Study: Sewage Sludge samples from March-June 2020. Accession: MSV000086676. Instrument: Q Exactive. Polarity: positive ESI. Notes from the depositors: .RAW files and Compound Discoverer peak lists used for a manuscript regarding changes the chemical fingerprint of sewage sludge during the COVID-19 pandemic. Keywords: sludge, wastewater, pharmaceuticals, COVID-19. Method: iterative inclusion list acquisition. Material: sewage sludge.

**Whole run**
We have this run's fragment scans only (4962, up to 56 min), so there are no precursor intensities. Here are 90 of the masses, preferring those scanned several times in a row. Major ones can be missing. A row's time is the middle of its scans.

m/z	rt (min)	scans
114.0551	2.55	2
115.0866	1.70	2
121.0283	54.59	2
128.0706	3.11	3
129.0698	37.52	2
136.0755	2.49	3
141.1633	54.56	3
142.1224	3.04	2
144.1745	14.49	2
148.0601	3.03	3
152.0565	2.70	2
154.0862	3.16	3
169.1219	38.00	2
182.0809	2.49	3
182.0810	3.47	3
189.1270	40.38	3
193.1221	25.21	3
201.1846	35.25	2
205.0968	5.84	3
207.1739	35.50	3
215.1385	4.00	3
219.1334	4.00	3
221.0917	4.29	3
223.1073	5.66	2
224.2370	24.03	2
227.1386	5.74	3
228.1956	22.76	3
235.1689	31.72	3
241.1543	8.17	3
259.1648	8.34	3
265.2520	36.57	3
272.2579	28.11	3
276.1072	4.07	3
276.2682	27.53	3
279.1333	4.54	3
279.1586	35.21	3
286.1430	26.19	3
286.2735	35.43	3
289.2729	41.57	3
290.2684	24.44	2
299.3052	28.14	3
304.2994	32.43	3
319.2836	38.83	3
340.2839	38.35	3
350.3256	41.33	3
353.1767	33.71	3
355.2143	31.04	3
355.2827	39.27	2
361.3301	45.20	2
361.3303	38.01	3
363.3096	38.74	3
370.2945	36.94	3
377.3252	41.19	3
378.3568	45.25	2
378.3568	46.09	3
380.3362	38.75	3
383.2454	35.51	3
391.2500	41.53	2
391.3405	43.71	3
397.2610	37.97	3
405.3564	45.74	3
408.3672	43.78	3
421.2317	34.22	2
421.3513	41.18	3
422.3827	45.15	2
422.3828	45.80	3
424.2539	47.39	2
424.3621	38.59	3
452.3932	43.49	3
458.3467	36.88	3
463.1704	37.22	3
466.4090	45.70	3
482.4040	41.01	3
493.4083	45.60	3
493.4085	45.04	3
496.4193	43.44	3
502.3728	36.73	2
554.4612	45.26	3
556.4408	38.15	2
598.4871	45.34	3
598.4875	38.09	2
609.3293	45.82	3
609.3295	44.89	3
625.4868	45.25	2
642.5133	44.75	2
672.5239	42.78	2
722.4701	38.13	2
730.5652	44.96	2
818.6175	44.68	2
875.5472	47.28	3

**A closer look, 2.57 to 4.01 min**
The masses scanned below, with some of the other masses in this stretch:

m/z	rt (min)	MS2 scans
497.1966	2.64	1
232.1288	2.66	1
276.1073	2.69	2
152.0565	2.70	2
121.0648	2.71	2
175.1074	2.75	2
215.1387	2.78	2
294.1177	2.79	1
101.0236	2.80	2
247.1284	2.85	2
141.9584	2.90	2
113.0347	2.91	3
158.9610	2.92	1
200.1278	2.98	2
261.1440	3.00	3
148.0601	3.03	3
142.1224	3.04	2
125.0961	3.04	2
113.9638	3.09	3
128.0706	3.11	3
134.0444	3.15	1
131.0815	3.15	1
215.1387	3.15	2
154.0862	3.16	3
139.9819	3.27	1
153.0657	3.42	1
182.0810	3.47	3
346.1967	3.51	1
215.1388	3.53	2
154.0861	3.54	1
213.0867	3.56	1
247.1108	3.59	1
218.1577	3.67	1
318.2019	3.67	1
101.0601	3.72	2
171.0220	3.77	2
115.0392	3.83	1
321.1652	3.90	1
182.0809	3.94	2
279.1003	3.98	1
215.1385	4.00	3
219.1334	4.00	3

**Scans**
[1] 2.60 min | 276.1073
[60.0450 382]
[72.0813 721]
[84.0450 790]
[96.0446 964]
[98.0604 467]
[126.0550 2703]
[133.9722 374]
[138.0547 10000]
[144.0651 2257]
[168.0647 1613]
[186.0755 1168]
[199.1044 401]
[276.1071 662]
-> [M+H-H2O]+ of C11H19NO8; probably N-Acetylmuramic Acid, CC(=O)NC1C(O)OC(CO)C(O)C1OC(C)C(=O)O or a near isomer.
Peak assignments:
  m/z 276.1071 precursor
  m/z 144.0651 C6H10NO3+ (C5H8O4 lost)
  m/z 138.0547 C7H8NO2+ (C4H10O5 lost)
  m/z 126.0550 C6H8NO2+ (C5H10O5 lost)
  m/z 98.0604 C5H8NO+ (C6H10O6 lost)
  m/z 96.0446 C5H6NO+ (C6H12O6 lost)
  m/z 84.0450 C4H6NO+ (C7H12O6 lost)
  m/z 72.0813 C4H10N+
Possible structures (probability):
  N-Acetylmuramic Acid, CC(=O)NC1C(O)OC(CO)C(O)C1OC(C)C(=O)O as [M+H-H2O]+ (46%)
  CC(O)=NC1C2OCC(O2)C(O)C1OC(C)C(=O)O as [M+H]+ (13%)
  other (41%)

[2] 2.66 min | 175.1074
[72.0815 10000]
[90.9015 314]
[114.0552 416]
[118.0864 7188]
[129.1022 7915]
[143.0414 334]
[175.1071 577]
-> [M+H]+ of C7H14N2O3; probably Gly-Val, CC(C)C(NC(=O)CN)C(=O)O or a near isomer.
Peak assignments:
  m/z 175.1071 precursor
  m/z 129.1022 C6H13N2O+ (CH2O2 lost)
  m/z 118.0864 C5H12NO2+ (C2H3NO lost)
  m/z 114.0552 C5H8NO2+ (C2H7NO lost)
  m/z 72.0815 C4H10N+ (C3H5NO3 lost)

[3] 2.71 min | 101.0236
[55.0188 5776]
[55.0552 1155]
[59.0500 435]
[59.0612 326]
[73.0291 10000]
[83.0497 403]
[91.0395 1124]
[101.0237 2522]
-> Ion formula C4H5O3+; adduct and structure open.
Peak assignments:
  m/z 101.0237 precursor
  m/z 73.0291 C3H5O2+ (CO lost)
  m/z 55.0188 C3H3O+ (CH2O2 lost)

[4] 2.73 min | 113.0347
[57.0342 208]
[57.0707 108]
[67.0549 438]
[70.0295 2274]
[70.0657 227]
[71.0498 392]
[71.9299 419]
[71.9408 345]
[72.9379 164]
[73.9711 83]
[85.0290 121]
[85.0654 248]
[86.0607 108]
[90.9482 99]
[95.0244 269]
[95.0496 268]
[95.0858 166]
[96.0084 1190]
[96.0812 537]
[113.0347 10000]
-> [M+H]+ of C4H4N2O2; best candidate, uncertain: Uracil, O=c1cc[nH]c(=O)[nH]1.
Peak assignments:
  m/z 113.0347 precursor
  m/z 96.0084 C4H2NO2+ (NH3 lost)
  m/z 95.0244 C4H3N2O+ (H2O lost)
  m/z 70.0295 C3H4NO+ (HNCO lost)
  m/z 57.0342 C3H5O+ (CN2O lost)
Possible structures for C4H4N2O2 [M+H]+ (probability):
  Uracil, O=c1cc[nH]c(=O)[nH]1 (61%)
  other (39%)

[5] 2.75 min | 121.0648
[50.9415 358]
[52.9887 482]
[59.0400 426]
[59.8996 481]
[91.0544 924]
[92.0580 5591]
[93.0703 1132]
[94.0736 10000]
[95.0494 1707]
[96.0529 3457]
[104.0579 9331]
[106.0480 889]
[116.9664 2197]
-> Ion formula C8H9O+; adduct and structure open. Some main peaks are unassigned, so the spectrum may be mixed.

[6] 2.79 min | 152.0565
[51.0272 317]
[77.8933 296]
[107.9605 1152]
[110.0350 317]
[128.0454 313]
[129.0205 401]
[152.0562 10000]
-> Ion formula C5H6N5O+; adduct and structure open.

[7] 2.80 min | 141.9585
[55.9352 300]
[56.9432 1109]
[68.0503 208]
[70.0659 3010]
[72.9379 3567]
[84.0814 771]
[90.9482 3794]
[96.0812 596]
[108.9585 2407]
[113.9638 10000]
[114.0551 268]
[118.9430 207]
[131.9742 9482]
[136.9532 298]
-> Likely inorganic or metal-containing ion.

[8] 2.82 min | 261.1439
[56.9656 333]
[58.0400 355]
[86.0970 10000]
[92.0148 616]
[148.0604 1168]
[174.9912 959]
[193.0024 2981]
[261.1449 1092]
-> Ion C11H21N2O5+, likely [M+H]+ of C11H20N2O5; structure open. Class: Carboxylic acids and derivatives.
Peak assignments:
  m/z 261.1449 precursor
  m/z 148.0604 C5H10NO4+ (C6H11NO lost)
  m/z 86.0970 C5H12N+ (C6H9NO5 lost)
Possible structures for C11H20N2O5 [M+H]+ (probability):
  Isoleucylglutamate, CCC(C)C(N)C(=O)NC(CCC(=O)O)C(=O)O (16%)
  Leu-Glu, CC(C)CC(N)C(=O)NC(CCC(=O)O)C(=O)O (9%)
  other (75%)

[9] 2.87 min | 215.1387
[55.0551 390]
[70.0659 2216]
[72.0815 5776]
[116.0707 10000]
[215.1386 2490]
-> [M+H]+ of C10H18N2O3; probably Valylproline, CC(C)C(N)C(=O)N1CCCC1C(=O)O or a near isomer.
Peak assignments:
  m/z 215.1386 precursor
  m/z 116.0707 C5H10NO2+ (C5H9NO lost)
  m/z 72.0815 C4H10N+ (C6H9NO3 lost)
  m/z 70.0659 C4H8N+ (C6H11NO3 lost)

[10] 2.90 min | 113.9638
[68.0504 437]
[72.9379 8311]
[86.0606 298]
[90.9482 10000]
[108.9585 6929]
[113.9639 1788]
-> Reads as iron adduct ion (FeC2H4NO+).

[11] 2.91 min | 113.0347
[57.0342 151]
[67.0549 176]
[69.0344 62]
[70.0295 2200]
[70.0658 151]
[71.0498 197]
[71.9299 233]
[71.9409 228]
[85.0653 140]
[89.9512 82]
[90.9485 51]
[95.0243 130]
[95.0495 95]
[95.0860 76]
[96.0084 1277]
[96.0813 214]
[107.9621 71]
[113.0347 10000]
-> [M+H]+ of C4H4N2O2; best candidate, uncertain: Uracil, O=c1cc[nH]c(=O)[nH]1.
Peak assignments:
  m/z 113.0347 precursor
  m/z 96.0084 C4H2NO2+ (NH3 lost)
  m/z 95.0243 C4H3N2O+ (H2O lost)
  m/z 70.0295 C3H4NO+ (HNCO lost)
  m/z 57.0342 C3H5O+ (CN2O lost)
Possible structures for C4H4N2O2 [M+H]+ (probability):
  Uracil, O=c1cc[nH]c(=O)[nH]1 (62%)
  other (38%)

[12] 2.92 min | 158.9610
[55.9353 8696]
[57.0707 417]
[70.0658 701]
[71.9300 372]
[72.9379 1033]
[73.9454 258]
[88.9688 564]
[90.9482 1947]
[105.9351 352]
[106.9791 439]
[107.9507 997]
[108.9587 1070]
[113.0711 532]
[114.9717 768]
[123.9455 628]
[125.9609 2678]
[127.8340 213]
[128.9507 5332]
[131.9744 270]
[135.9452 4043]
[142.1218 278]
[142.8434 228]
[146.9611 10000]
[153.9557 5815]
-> Likely inorganic or metal-containing ion.

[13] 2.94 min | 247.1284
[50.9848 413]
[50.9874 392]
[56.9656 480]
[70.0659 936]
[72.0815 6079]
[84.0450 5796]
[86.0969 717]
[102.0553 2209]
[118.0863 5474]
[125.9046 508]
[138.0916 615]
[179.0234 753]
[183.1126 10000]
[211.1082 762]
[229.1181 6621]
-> [M+H]+ of C10H18N2O5; a weak lead is H-glu-val-oh, CC(C)C(NC(=O)C(N)CCC(=O)O)C(=O)O or something close to it.
Peak assignments:
  m/z 229.1181 C10H17N2O4+ (H2O lost)
  m/z 211.1082 C10H15N2O3+ (2 H2O lost)
  m/z 183.1126 C9H15N2O2+ (CH2O2 + H2O lost)
  m/z 138.0916 C8H12NO+ (C2H7NO4 lost)
  m/z 118.0863 C5H12NO2+ (C5H7NO3 lost)
  m/z 102.0553 C4H8NO2+ (C6H11NO3 lost)
  m/z 86.0969 C5H12N+ (C5H7NO5 lost)
  m/z 84.0450 C4H6NO+ (C6H13NO4 lost)
  m/z 72.0815 C4H10N+ (C6H9NO5 lost)
  m/z 70.0659 C4H8N+ (C6H11NO5 lost)

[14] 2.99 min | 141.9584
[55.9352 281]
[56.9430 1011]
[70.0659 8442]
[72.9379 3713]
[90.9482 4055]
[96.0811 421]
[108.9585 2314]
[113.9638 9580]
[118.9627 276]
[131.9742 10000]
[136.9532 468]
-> Likely inorganic or metal-containing ion.

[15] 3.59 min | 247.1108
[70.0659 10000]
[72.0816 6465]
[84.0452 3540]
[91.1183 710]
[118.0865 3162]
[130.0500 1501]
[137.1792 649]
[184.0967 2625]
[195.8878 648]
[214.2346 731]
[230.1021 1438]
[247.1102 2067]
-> Ion C10H19N2O3S+, likely [M+H]+ of C10H18N2O3S; structure open.
Peak assignments:
  m/z 247.1102 precursor
  m/z 184.0967 C9H14NO3+ (CH5NS lost)
  m/z 130.0500 C5H8NO3+ (C5H11NS lost)
  m/z 118.0865 C5H12NO2+ (C5H7NOS lost)
  m/z 84.0452 C4H6NO+ (C6H13NO2S lost)
  m/z 72.0816 C4H10N+ (C6H9NO3S lost)
  m/z 70.0659 C4H8N+ (C6H11NO3S lost)
Possible structures for C10H18N2O3S [M+H]+ (probability):
  Prolyl-Methionine, CSCCC(NC(=O)C1CCCN1)C(=O)O (43%)
  other (57%)

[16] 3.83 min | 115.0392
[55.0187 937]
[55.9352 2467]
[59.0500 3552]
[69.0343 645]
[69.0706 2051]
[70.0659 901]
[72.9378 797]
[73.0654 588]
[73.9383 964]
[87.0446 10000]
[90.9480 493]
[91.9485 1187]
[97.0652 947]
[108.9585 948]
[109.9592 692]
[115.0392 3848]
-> Ion formula C5H7O3+; adduct and structure open. Possibly formed in the source.
Peak assignments:
  m/z 115.0392 precursor
  m/z 87.0446 C4H7O2+ (CO lost)
  m/z 69.0343 C4H5O+ (CH2O2 lost)
  m/z 59.0500 C3H7O+ (C2O2 lost)
  m/z 55.0187 C3H3O+ (C2H4O2 lost)

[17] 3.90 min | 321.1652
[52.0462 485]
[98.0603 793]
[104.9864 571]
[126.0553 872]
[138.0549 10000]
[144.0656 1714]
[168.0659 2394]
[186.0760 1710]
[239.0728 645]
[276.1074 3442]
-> Ion formula C13H25N2O7+; adduct and structure open.
Peak assignments:
  m/z 186.0760 C8H12NO4+ (C5H13NO3 lost)
  m/z 168.0659 C8H10NO3+
  m/z 144.0656 C6H10NO3+ (C7H15NO4 lost)
  m/z 138.0549 C7H8NO2+
  m/z 126.0553 C6H8NO2+ (C7H17NO5 lost)
  m/z 98.0603 C5H8NO+

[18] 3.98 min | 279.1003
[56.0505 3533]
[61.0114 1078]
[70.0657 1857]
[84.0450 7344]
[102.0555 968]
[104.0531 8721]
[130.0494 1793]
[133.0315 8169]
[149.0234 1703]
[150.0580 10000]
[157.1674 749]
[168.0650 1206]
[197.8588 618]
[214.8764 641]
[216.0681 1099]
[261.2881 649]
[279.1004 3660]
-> Neutral formula C10H18N2O5S ([M+H]+); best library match gamma-Glutamylmethionine, SMILES CSCCC(N=C(O)CCC(N)C(=O)O)C(=O)O.
Peak assignments:
  m/z 279.1004 precursor
  m/z 168.0650 C8H10NO3+
  m/z 150.0580 C5H12NO2S+ (C5H7NO3 lost)
  m/z 133.0315 C5H9O2S+ (piece *C(CCSC)C(=O)O)
  m/z 130.0494 C5H8NO3+ (C5H11NO2S lost)
  m/z 104.0531 C4H10NS+ (C6H9NO5 lost)
  m/z 102.0555 C4H8NO2+ (piece *CCC(N)C(=O)O)
  m/z 84.0450 C4H6NO+ (C6H13NO4S lost)
  m/z 61.0114 C2H5S+
  m/z 56.0505 C3H6N+

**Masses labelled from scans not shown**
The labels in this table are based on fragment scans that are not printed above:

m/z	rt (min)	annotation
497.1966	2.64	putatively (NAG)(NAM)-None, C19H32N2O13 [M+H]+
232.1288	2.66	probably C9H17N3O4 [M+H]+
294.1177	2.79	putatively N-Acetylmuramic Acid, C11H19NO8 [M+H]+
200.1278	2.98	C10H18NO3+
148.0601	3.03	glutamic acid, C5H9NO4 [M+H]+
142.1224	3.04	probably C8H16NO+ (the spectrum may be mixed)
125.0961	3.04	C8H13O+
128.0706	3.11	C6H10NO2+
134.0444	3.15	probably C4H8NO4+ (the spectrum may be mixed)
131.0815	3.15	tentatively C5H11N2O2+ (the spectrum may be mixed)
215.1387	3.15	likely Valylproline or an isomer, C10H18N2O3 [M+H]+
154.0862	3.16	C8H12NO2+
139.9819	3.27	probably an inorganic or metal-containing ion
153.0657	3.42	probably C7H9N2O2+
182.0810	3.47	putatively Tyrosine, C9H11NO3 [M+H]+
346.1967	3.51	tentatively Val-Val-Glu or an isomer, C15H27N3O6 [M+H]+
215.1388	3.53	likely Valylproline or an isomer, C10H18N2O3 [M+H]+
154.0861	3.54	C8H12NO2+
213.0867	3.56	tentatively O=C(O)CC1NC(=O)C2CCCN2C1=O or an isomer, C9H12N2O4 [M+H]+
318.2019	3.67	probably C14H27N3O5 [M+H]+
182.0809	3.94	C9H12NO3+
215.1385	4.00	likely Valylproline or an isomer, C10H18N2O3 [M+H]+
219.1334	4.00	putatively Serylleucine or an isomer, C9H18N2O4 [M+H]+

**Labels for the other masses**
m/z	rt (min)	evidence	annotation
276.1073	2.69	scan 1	likely N-Acetylmuramic Acid or an isomer, C11H19NO8 [M+H-H2O]+
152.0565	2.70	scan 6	probably C5H6N5O+
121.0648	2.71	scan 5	probably C8H9O+ (the spectrum may be mixed)
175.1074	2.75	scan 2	likely Gly-Val or an isomer, C7H14N2O3 [M+H]+
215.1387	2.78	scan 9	likely Valylproline or an isomer, C10H18N2O3 [M+H]+
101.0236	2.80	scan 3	C4H5O3+
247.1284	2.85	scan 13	tentatively H-glu-val-oh or an isomer, C10H18N2O5 [M+H]+
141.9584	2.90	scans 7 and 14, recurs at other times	probably an inorganic or metal-containing ion (perhaps background, or a peak's tail)
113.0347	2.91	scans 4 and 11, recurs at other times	tentatively Uracil, C4H4N2O2 [M+H]+ (perhaps background, or a peak's tail)
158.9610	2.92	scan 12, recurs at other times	probably an inorganic or metal-containing ion (perhaps background, or a peak's tail)
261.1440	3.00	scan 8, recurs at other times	probably C11H20N2O5 [M+H]+ (perhaps background, or a peak's tail)
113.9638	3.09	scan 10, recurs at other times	probably an iron adduct ion (perhaps background, or a peak's tail)
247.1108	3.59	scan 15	probably C10H18N2O3S [M+H]+
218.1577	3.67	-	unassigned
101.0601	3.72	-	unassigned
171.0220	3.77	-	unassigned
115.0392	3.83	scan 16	C5H7O3+
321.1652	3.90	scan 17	C13H25N2O7+
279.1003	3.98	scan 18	putatively gamma-Glutamylmethionine, C10H18N2O5S [M+H]+